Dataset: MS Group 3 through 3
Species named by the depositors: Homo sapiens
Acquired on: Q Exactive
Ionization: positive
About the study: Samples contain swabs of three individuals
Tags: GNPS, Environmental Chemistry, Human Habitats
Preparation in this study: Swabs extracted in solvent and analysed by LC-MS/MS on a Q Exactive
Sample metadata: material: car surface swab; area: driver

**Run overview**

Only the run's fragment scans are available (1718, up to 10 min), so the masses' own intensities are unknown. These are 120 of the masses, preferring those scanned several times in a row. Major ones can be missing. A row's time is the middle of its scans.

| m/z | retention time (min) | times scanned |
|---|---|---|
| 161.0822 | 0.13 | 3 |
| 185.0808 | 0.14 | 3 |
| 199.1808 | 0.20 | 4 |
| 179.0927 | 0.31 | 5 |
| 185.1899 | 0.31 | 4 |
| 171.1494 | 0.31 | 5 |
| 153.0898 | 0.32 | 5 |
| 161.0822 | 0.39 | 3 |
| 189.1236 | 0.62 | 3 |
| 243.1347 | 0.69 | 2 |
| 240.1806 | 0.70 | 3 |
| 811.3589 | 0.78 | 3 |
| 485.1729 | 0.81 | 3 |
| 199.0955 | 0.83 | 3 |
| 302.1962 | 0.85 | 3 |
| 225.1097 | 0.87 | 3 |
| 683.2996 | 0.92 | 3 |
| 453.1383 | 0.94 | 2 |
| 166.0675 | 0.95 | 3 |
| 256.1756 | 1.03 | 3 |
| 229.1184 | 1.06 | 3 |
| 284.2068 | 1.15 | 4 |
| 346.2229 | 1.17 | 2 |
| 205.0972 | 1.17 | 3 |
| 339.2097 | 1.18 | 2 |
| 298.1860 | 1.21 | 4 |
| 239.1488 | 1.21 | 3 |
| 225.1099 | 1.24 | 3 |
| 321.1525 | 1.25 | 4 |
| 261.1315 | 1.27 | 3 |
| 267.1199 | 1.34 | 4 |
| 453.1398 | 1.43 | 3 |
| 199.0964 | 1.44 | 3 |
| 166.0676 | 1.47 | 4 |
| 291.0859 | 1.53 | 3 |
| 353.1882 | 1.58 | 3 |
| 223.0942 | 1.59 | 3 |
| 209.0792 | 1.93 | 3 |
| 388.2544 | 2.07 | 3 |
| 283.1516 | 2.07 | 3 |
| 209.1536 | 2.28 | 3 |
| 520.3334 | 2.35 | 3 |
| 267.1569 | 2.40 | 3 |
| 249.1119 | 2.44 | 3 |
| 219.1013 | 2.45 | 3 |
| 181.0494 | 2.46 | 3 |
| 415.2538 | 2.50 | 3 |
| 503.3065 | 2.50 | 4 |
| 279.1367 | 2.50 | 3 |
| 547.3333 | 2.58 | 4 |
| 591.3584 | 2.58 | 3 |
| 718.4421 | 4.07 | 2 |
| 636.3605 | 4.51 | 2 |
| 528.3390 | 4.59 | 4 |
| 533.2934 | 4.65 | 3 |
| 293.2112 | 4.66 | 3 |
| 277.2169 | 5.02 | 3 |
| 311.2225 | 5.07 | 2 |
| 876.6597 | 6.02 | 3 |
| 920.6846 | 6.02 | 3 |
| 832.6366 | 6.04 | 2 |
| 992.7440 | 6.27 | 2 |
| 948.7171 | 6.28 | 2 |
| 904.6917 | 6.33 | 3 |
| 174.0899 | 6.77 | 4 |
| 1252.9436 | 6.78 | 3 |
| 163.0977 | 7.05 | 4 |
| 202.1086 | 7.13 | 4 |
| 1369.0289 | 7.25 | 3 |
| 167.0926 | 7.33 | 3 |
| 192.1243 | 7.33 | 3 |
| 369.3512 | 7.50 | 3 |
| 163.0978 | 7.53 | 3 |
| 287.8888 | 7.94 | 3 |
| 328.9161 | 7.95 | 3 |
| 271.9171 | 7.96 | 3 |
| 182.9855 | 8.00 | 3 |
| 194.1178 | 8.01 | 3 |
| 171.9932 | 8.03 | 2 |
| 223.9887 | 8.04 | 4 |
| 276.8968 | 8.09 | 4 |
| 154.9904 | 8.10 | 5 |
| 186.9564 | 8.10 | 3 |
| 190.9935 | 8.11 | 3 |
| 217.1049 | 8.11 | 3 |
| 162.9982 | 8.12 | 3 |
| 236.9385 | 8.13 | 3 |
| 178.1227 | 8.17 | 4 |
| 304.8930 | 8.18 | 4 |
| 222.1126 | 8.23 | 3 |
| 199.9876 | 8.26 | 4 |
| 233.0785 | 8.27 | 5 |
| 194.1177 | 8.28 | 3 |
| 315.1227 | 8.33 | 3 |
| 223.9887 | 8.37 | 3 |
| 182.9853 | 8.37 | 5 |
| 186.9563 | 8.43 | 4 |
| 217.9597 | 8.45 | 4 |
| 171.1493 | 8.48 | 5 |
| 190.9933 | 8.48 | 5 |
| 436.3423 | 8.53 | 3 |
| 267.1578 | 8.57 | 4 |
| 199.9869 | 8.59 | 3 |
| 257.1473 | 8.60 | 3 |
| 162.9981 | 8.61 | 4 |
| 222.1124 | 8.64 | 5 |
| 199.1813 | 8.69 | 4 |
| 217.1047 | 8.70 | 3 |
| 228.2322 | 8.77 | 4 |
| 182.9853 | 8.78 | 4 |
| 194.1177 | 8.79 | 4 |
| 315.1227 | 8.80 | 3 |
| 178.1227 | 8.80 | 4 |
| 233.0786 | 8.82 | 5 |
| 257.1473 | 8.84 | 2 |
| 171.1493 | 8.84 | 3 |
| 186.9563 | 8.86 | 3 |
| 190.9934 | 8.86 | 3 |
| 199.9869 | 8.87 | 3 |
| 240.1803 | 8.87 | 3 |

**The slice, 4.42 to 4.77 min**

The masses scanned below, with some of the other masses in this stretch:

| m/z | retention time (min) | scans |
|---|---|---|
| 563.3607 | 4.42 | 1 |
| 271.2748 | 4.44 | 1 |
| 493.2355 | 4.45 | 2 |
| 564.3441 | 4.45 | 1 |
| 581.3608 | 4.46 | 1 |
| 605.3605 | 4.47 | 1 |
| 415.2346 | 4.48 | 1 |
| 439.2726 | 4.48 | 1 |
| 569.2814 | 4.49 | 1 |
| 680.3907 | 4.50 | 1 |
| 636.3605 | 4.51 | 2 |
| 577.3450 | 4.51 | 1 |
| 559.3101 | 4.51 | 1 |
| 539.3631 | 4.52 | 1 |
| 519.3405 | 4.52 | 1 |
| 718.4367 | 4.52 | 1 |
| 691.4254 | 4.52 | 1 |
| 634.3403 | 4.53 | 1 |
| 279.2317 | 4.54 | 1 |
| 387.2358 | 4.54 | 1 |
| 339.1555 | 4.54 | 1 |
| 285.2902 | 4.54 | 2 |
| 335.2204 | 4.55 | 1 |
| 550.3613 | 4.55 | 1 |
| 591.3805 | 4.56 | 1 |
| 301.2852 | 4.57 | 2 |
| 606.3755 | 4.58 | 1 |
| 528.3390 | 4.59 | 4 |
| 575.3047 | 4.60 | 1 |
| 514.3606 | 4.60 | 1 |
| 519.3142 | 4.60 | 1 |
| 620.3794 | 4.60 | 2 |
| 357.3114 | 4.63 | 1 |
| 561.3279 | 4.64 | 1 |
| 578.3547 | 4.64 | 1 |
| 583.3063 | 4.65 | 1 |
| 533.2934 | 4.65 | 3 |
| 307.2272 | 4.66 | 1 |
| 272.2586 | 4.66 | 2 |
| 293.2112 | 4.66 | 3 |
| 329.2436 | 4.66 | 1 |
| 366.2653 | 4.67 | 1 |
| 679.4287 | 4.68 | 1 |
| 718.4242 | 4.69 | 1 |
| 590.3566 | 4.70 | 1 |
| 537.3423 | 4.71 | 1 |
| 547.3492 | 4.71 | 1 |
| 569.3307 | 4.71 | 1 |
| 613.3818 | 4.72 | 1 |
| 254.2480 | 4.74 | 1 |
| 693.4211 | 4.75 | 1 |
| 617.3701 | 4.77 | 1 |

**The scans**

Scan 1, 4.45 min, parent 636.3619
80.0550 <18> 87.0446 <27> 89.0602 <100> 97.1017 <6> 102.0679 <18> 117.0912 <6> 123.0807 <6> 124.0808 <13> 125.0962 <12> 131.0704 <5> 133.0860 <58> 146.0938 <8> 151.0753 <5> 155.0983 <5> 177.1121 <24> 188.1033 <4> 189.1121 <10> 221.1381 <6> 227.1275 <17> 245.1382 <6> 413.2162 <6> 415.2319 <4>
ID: Best ion formula, uncertain: C30H54NO13+. A better scan would help confirm this. Confidence 0.72.
Fragment ions:
- 415.2319: C21H35O8+
- 413.2162: C21H33O8+
- 245.1382: C12H21O5+
- 227.1275: C12H19O4+
- 221.1381: C10H21O5+
- 189.1121: C9H17O4+
- 151.0753: C9H11O2+
- 131.0704: C6H11O3+
- 125.0962: C8H13O+
- 123.0807: C8H11O+
- 117.0912: C6H13O2+
- 97.1017: C7H13+
- 89.0602: C4H9O2+
- 87.0446: C4H7O2+

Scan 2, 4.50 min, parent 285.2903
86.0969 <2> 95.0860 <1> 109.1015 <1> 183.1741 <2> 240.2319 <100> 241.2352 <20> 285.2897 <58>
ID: Likely N-[3-(Dimethylamino)propyl]dodecanamide, CCCCCCCCCCCC(=O)NCCCN(C)C or a close isomer (C17H36N2O, [M+H]+). Confidence 0.90.
Fragment ions:
- 285.2897: precursor
- 240.2319: C15H30NO+ loss of C2H7N

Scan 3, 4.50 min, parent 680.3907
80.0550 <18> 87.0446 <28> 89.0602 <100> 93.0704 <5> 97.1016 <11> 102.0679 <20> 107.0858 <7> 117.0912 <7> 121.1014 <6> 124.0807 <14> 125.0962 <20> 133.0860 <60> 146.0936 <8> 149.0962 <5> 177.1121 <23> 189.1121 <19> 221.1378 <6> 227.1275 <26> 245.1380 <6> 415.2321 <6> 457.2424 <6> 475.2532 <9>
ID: Small ions: 149.0962 C10H13O+, 125.0962 C8H13O+, 121.1014 C9H13+, 117.0912 C6H13O2+, 107.0858 C8H11+, 97.1016 C7H13+, 93.0704 C7H9+, 89.0602 C4H9O2+, 87.0446 C4H7O2+. Often a marker: 89.0602 (polyethylene glycol unit); isomers are possible.

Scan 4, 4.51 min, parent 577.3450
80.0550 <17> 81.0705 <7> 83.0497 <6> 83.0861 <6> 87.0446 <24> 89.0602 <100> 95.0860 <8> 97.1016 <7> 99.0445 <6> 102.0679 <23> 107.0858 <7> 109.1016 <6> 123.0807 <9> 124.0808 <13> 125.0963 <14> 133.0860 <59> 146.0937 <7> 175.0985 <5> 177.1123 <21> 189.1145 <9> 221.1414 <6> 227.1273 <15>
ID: Small ions: 125.0963 C8H13O+, 123.0807 C8H11O+, 109.1016 C8H13+, 107.0858 C8H11+, 99.0445 C5H7O2+, 97.1016 C7H13+, 95.0860 C7H11+, 89.0602 C4H9O2+, 87.0446 C4H7O2+, 83.0861 C6H11+, 83.0497 C5H7O+, 81.0705 C6H9+. Often a marker: 89.0602 (polyethylene glycol unit); isomers are possible.

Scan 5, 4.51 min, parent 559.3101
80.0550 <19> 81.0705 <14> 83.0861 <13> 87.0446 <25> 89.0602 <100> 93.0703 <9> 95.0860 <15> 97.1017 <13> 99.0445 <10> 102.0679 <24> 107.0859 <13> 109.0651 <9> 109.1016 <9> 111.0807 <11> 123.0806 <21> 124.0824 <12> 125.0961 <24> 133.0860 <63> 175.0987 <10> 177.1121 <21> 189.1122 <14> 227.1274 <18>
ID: Formula candidates: C28H47O11+ 0.89. Top candidate: [M+H]+ of C28H46O11. Under C28H47O11+: assigned product ions: 227.1274 C12H19O4+, 189.1122 C9H17O4+, 125.0961 C8H13O+, 123.0806 C8H11O+, 111.0807 C7H11O+, 109.1016 C8H13+, 109.0651 C7H9O+, 107.0859 C8H11+, 99.0445 C5H7O2+, 97.1017 C7H13+, 95.0860 C7H11+, 93.0703 C7H9+, 89.0602 C4H9O2+, 87.0446 C4H7O2+, 83.0861 C6H11+, 81.0705 C6H9+.

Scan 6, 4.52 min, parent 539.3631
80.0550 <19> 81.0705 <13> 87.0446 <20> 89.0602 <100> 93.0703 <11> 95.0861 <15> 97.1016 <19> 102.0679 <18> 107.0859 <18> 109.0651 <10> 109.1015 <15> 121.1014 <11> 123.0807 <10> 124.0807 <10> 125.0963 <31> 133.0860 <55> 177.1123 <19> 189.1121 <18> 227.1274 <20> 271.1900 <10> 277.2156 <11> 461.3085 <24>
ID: Small ions: 125.0963 C8H13O+, 123.0807 C8H11O+, 121.1014 C9H13+, 109.1015 C8H13+, 109.0651 C7H9O+, 107.0859 C8H11+, 97.1016 C7H13+, 95.0861 C7H11+, 93.0703 C7H9+, 89.0602 C4H9O2+, 87.0446 C4H7O2+, 81.0705 C6H9+. Often a marker: 89.0602 (polyethylene glycol unit); isomers are possible.

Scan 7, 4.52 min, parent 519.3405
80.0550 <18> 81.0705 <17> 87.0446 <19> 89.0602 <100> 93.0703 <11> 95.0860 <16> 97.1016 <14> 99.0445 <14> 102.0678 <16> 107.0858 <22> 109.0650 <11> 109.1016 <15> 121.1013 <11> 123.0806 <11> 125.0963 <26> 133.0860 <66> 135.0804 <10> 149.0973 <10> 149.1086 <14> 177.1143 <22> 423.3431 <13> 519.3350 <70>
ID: Small ions: 125.0963 C8H13O+, 123.0806 C8H11O+, 121.1013 C9H13+, 109.1016 C8H13+, 109.0650 C7H9O+, 107.0858 C8H11+, 99.0445 C5H7O2+, 97.1016 C7H13+, 95.0860 C7H11+, 93.0703 C7H9+, 89.0602 C4H9O2+, 87.0446 C4H7O2+, 81.0705 C6H9+. Often a marker: 89.0602 (polyethylene glycol unit); isomers are possible.

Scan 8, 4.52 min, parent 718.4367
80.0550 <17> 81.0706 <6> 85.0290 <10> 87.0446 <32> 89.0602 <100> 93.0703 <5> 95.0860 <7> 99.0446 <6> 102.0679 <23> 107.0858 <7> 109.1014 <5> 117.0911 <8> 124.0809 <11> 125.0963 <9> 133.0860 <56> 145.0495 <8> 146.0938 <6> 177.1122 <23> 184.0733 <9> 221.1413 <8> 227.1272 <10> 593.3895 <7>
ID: Best ion formula, uncertain: C36H64NO13+. Confidence 0.53.
Fragment ions:
- 593.3895: C30H57O11+
- 227.1272: C12H19O4+
- 145.0495: C6H9O4+
- 125.0963: C8H13O+
- 117.0911: C6H13O2+
- 109.1014: C8H13+
- 107.0858: C8H11+
- 99.0446: C5H7O2+
- 95.0860: C7H11+
- 93.0703: C7H9+
- 89.0602: C4H9O2+
- 87.0446: C4H7O2+
- 85.0290: C4H5O2+
- 81.0706: C6H9+

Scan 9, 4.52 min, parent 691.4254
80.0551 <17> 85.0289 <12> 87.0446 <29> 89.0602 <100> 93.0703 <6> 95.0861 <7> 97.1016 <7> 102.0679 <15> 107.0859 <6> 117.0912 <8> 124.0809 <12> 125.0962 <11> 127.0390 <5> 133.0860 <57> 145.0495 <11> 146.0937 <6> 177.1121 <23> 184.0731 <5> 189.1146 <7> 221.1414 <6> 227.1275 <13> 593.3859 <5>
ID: Small ions: 127.0390 C6H7O3+, 125.0962 C8H13O+, 117.0912 C6H13O2+, 107.0859 C8H11+, 97.1016 C7H13+, 95.0861 C7H11+, 93.0703 C7H9+, 89.0602 C4H9O2+, 87.0446 C4H7O2+, 85.0289 C4H5O2+. Often a marker: 89.0602 (polyethylene glycol unit); isomers are possible.

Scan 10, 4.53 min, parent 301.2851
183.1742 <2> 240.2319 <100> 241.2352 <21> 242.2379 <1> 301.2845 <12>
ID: Likely lauramidopropyl dimethylamine oxide, CCCCCCCCCCCC(=O)NCCC[N+](C)(C)[O-] or a close isomer (C17H36N2O2, [M+H]+). Confidence 0.76.
Fragment ions:
- 301.2845: precursor
- 240.2319: C15H30NO+ loss of C2H7NO

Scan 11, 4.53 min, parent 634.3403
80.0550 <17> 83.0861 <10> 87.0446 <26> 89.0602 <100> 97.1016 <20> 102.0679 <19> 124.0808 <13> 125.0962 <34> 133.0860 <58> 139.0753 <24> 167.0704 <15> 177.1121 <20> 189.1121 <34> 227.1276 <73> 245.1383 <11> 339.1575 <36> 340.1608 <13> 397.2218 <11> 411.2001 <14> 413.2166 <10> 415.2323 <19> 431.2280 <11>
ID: Best ion formula, uncertain: C30H52NO13+.
Fragment ions:
- 431.2280: C21H35O9+
- 415.2323: C21H35O8+
- 413.2166: C21H33O8+
- 411.2001: C21H31O8+
- 397.2218: C21H33O7+
- 245.1383: C12H21O5+
- 227.1276: C12H19O4+
- 189.1121: C9H17O4+
- 167.0704: C9H11O3+
- 139.0753: C8H11O2+
- 125.0962: C8H13O+
- 97.1016: C7H13+
- 89.0602: C4H9O2+
- 87.0446: C4H7O2+
- 83.0861: C6H11+

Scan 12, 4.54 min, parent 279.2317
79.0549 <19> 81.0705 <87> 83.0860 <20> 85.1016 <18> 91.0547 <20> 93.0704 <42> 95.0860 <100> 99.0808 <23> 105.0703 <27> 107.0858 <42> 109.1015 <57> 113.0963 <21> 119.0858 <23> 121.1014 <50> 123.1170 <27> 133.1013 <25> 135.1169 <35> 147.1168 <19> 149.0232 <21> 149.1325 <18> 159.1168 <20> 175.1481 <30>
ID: Level 3: C18H30O2 | [M+H]+ | FA 18:3 or isomer. The chain is known only by its carbons and double bonds.
Fragment ions:
- 149.1325: C11H17+
- 147.1168: C11H15+
- 135.1169: C10H15+
- 123.1170: C9H15+
- 121.1014: C9H13+
- 119.0858: C9H11+
- 109.1015: C8H13+
- 107.0858: C8H11+
- 105.0703: C8H9+
- 99.0808: C6H11O+
- 95.0860: C7H11+
- 93.0704: C7H9+
- 91.0547: C7H7+
- 83.0860: C6H11+
- 81.0705: C6H9+
- 79.0549: C6H7+

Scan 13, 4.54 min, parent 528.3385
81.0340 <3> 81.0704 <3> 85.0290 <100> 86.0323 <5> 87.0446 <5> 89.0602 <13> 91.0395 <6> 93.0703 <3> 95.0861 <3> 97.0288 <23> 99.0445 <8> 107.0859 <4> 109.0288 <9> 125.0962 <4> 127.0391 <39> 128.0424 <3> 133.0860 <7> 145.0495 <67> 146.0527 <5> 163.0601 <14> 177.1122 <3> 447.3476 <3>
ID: Ion C24H50NO11+, likely [M+NH4]+ of C24H46O11; structure open. Confidence 0.99.
Possible structures for C24H46O11 [M+NH4]+ (probability):
- 0.06 CCCCCCCCCCCCOC1OC(COC2OC(CO)C(O)C(O)C2O)C(O)C(O)C1O
- 0.04 CCCCCCCCCCCCOC1OC(CO)C(OC2OC(CO)C(O)C(O)C2O)C(O)C1O
- 0.90 not listed
Fragment ions:
- 163.0601: C6H11O5+
- 145.0495: C6H9O4+
- 127.0391: C6H7O3+
- 125.0962: C8H13O+
- 109.0288: C6H5O2+
- 99.0445: C5H7O2+
- 97.0288: C5H5O2+
- 91.0395: C3H7O3+
- 89.0602: C4H9O2+
- 87.0446: C4H7O2+
- 85.0290: C4H5O2+

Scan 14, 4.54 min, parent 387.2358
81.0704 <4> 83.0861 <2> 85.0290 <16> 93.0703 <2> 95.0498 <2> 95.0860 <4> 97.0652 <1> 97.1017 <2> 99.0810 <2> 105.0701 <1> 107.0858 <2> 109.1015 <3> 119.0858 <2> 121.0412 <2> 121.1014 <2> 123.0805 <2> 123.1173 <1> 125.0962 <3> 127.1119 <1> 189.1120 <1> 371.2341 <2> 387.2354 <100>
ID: Small ions: 127.1119 C8H15O+, 125.0962 C8H13O+, 123.1173 C9H15+, 121.1014 C9H13+, 119.0858 C9H11+, 109.1015 C8H13+, 107.0858 C8H11+, 105.0701 C8H9+, 99.0810 C6H11O+, 97.1017 C7H13+, 97.0652 C6H9O+, 95.0860 C7H11+, 95.0498 C6H7O+, 93.0703 C7H9+, 85.0290 C4H5O2+, 83.0861 C6H11+, 81.0704 C6H9+. Formula candidates: C20H35O7+ 0.32. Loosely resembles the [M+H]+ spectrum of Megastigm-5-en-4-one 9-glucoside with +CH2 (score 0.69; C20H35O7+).

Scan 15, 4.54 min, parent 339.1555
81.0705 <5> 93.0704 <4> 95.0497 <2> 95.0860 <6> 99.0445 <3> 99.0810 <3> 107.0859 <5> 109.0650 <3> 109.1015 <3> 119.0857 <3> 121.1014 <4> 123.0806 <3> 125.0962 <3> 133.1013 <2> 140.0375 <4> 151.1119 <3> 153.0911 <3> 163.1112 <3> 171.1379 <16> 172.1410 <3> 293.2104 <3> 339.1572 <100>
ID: Best ion formula, uncertain: C19H24NaO4+. Confidence 0.61.
Fragment ions:
- 339.1572: precursor
- 171.1379: C10H19O2+
- 163.1112: C11H15O+
- 153.0911: C9H13O2+
- 151.1119: C10H15O+
- 125.0962: C8H13O+
- 123.0806: C8H11O+
- 121.1014: C9H13+
- 119.0857: C9H11+
- 109.1015: C8H13+
- 109.0650: C7H9O+
- 107.0859: C8H11+
- 99.0810: C6H11O+
- 99.0445: C5H7O2+
- 95.0860: C7H11+
- 95.0497: C6H7O+
- 93.0704: C7H9+
- 81.0705: C6H9+

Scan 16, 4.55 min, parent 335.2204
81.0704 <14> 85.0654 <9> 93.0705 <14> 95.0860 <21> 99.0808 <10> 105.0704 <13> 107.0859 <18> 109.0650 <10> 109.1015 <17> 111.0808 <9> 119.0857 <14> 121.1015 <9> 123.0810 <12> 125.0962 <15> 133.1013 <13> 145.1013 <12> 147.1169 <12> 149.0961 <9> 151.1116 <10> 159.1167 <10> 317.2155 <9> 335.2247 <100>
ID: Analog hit: FA 18:3;O2 | [M+H-H2O]+ | delta +42.0106 | +C2H2O. Ion formula C20H31O4+. The link is tentative.
Fragment ions:
- 335.2247: precursor
- 159.1167: C12H15+
- 151.1116: C10H15O+
- 149.0961: C10H13O+
- 147.1169: C11H15+
- 145.1013: C11H13+
- 125.0962: C8H13O+
- 123.0810: C8H11O+
- 121.1015: C9H13+
- 119.0857: C9H11+
- 111.0808: C7H11O+
- 109.1015: C8H13+
- 109.0650: C7H9O+
- 107.0859: C8H11+
- 105.0704: C8H9+
- 95.0860: C7H11+
- 93.0705: C7H9+
- 85.0654: C5H9O+
- 81.0704: C6H9+

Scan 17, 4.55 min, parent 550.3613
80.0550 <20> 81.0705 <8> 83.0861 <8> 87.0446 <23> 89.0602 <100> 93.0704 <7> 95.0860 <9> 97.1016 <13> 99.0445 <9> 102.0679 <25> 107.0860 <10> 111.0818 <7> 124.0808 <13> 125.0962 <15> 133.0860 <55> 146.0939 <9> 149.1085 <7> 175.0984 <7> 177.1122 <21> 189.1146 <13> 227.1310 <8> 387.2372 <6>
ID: Best ion formula, uncertain: C27H52NO10+. Another ion of the same compound would help confirm this. Confidence 0.57.
Fragment ions:
- 387.2372: C20H35O7+
- 189.1146: C12H15NO+•
- 125.0962: C8H13O+
- 107.0860: C8H11+
- 99.0445: C5H7O2+
- 97.1016: C7H13+
- 95.0860: C7H11+
- 93.0704: C7H9+
- 89.0602: C4H9O2+
- 87.0446: C4H7O2+
- 83.0861: C6H11+
- 81.0705: C6H9+

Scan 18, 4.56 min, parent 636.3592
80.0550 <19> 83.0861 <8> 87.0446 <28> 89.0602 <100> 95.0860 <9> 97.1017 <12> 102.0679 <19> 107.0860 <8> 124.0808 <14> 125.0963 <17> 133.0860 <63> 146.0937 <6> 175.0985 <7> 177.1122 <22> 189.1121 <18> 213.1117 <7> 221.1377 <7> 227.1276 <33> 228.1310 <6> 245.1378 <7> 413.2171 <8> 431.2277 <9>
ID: Ion C30H54NO13+, likely [M+NH4]+ of C30H50O13; structure open. A better scan would help confirm this. Confidence 0.86.
Fragment ions:
- 431.2277: C21H35O9+
- 413.2171: C21H33O8+
- 245.1378: C12H21O5+
- 227.1276: C12H19O4+
- 221.1377: C10H21O5+
- 213.1117: C11H17O4+
- 189.1121: C9H17O4+
- 125.0963: C8H13O+
- 107.0860: C8H11+
- 97.1017: C7H13+
- 95.0860: C7H11+
- 89.0602: C4H9O2+
- 87.0446: C4H7O2+
- 83.0861: C6H11+

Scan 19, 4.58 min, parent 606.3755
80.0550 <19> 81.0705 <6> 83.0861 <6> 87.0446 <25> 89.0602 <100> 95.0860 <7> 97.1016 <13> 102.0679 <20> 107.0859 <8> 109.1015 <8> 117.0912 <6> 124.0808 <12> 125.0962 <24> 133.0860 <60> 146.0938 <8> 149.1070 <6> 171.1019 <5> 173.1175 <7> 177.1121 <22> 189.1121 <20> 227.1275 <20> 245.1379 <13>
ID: Small ions: 173.1175 C9H17O3+, 171.1019 C9H15O3+, 149.1070 C9H13N2+, 125.0962 C8H13O+, 117.0912 C6H13O2+, 109.1015 C8H13+, 107.0859 C8H11+, 97.1016 C7H13+, 95.0860 C7H11+, 89.0602 C4H9O2+, 87.0446 C4H7O2+, 83.0861 C6H11+, 81.0705 C6H9+. Often a marker: 89.0602 (polyethylene glycol unit); isomers are possible. Formula candidates: C30H57NO9P+ 0.48; C32H52N3O8+ 0.14.

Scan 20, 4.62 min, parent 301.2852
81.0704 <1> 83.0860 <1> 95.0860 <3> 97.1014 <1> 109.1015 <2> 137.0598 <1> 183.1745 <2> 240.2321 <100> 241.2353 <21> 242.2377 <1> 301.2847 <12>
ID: Likely lauramidopropyl dimethylamine oxide, CCCCCCCCCCCC(=O)NCCC[N+](C)(C)[O-] or a close isomer (C17H36N2O2, [M+H]+). Confidence 0.76.
Fragment ions:
- 301.2847: precursor
- 240.2321: C15H30NO+ loss of C2H7NO

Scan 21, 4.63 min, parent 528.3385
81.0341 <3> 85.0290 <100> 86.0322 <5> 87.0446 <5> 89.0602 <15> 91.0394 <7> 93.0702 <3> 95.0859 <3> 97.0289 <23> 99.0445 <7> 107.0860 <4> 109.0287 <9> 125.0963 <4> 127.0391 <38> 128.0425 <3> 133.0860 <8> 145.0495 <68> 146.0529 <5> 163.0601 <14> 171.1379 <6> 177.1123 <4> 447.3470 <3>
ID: Ion C24H50NO11+, likely [M+NH4]+ of C24H46O11; structure open. Confidence 0.99.
Possible structures for C24H46O11 [M+NH4]+ (probability):
- 0.06 CCCCCCCCCCCCOC1OC(COC2OC(CO)C(O)C(O)C2O)C(O)C(O)C1O
- 0.04 CCCCCCCCCCCCOC1OC(CO)C(OC2OC(CO)C(O)C(O)C2O)C(O)C1O
- 0.90 not listed
Fragment ions:
- 171.1379: C10H19O2+
- 163.0601: C6H11O5+
- 145.0495: C6H9O4+
- 127.0391: C6H7O3+
- 125.0963: C8H13O+
- 109.0287: C6H5O2+
- 99.0445: C5H7O2+
- 97.0289: C5H5O2+
- 91.0394: C3H7O3+
- 89.0602: C4H9O2+
- 87.0446: C4H7O2+
- 85.0290: C4H5O2+

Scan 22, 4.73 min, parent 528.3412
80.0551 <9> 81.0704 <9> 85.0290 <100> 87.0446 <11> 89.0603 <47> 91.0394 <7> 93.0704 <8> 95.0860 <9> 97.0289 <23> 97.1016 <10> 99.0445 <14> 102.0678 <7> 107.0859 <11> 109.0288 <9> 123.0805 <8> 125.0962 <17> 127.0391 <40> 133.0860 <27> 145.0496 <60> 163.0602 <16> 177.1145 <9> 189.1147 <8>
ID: Ion C24H50NO11+, likely [M+NH4]+ of C24H46O11; structure open. Confidence 0.97.
Possible structures for C24H46O11 [M+NH4]+ (probability):
- 0.06 CCCCCCCCCCCCOC1OC(COC2OC(CO)C(O)C(O)C2O)C(O)C(O)C1O
- 0.04 CCCCCCCCCCCCOC1OC(CO)C(OC2OC(CO)C(O)C(O)C2O)C(O)C1O
- 0.90 not listed
Fragment ions:
- 163.0602: C6H11O5+
- 145.0496: C6H9O4+
- 127.0391: C6H7O3+
- 125.0962: C8H13O+
- 123.0805: C8H11O+
- 109.0288: C6H5O2+
- 107.0859: C8H11+
- 99.0445: C5H7O2+
- 97.1016: C7H13+
- 97.0289: C5H5O2+
- 95.0860: C7H11+
- 93.0704: C7H9+
- 91.0394: C3H7O3+
- 89.0603: C4H9O2+
- 87.0446: C4H7O2+
- 85.0290: C4H5O2+
- 81.0704: C6H9+

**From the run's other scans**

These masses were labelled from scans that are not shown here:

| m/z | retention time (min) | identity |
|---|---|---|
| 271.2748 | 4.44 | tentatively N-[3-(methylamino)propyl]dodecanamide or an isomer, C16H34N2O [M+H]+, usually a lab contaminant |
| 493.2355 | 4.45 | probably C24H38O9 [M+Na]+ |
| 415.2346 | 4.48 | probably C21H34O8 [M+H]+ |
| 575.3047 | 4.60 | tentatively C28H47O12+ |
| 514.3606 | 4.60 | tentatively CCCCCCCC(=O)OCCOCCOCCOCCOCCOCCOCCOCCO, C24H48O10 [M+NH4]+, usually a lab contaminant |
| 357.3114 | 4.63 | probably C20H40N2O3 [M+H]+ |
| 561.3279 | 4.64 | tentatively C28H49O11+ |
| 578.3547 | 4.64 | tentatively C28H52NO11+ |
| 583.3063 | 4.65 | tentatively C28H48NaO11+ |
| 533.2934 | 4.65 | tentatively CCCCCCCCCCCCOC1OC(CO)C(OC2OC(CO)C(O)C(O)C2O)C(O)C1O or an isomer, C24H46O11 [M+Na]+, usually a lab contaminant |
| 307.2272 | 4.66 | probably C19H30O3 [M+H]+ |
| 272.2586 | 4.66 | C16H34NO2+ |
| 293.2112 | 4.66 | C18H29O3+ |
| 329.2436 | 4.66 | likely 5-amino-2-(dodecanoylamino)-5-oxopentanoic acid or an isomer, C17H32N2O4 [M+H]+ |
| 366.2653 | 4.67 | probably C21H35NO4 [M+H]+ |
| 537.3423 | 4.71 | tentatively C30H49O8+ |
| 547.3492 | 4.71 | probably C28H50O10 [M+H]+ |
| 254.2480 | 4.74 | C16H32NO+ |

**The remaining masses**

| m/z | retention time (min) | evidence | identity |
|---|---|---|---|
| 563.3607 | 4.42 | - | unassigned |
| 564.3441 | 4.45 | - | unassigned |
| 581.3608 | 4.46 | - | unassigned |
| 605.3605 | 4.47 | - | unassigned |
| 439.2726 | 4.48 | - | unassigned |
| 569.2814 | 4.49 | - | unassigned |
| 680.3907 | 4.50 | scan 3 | unassigned |
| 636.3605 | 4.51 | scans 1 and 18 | probably C30H50O13 [M+NH4]+ |
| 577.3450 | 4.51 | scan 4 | unassigned |
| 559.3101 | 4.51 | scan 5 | unassigned |
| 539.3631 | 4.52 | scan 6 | unassigned |
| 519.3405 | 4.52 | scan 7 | unassigned |
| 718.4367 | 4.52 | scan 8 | tentatively C36H64NO13+ |
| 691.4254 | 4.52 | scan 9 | unassigned |
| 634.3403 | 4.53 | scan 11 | tentatively C30H52NO13+ |
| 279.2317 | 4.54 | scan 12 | tentatively FA 18:3 or an isomer, C18H30O2 [M+H]+ |
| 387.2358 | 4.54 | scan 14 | unassigned |
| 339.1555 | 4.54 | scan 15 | tentatively C19H24NaO4+ |
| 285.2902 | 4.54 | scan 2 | likely N-[3-(Dimethylamino)propyl]dodecanamide or an isomer, C17H36N2O [M+H]+, usually a lab contaminant |
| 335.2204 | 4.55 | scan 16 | C20H31O4+ |
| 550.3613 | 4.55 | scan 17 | tentatively C27H52NO10+ |
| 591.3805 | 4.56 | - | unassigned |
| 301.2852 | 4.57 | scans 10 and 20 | likely lauramidopropyl dimethylamine oxide or an isomer, C17H36N2O2 [M+H]+, usually a lab contaminant |
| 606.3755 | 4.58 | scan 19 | unassigned |
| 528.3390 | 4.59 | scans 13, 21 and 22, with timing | probably [M+NH4]+ of the molecule that gives 533.2934 (C24H46O11), usually a lab contaminant |
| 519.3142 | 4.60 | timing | probably [M+Na]+ of the molecule that gives 514.3606 (tentatively CCCCCCCC(=O)OCCOCCOCCOCCOCCOCCOCCOCCO), usually a lab contaminant |
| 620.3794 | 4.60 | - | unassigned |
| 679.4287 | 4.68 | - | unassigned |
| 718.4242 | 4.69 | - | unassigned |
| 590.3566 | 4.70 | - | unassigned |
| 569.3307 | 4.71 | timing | probably [M+Na]+ of the molecule that gives 547.3492 (C28H50O10) |
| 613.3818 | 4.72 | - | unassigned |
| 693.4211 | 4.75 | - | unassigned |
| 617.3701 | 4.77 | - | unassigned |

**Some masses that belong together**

- At 4.60 min, 2 masses probably come from one molecule, tentatively CCCCCCCC(=O)OCCOCCOCCOCCOCCOCCOCCOCCO (C24H48O10), usually a lab contaminant: 514.3606 [M+NH4]+ and 519.3142 [M+Na]+.
- At 4.65 min, 2 masses probably come from one molecule, tentatively CCCCCCCCCCCCOC1OC(CO)C(OC2OC(CO)C(O)C(O)C2O)C(O)C1O or an isomer (C24H46O11), usually a lab contaminant: 533.2934 [M+Na]+ and 528.3390 [M+NH4]+.
- At 4.71 min, 2 masses probably come from one molecule, C28H50O10: 547.3492 [M+H]+ and 569.3307 [M+Na]+.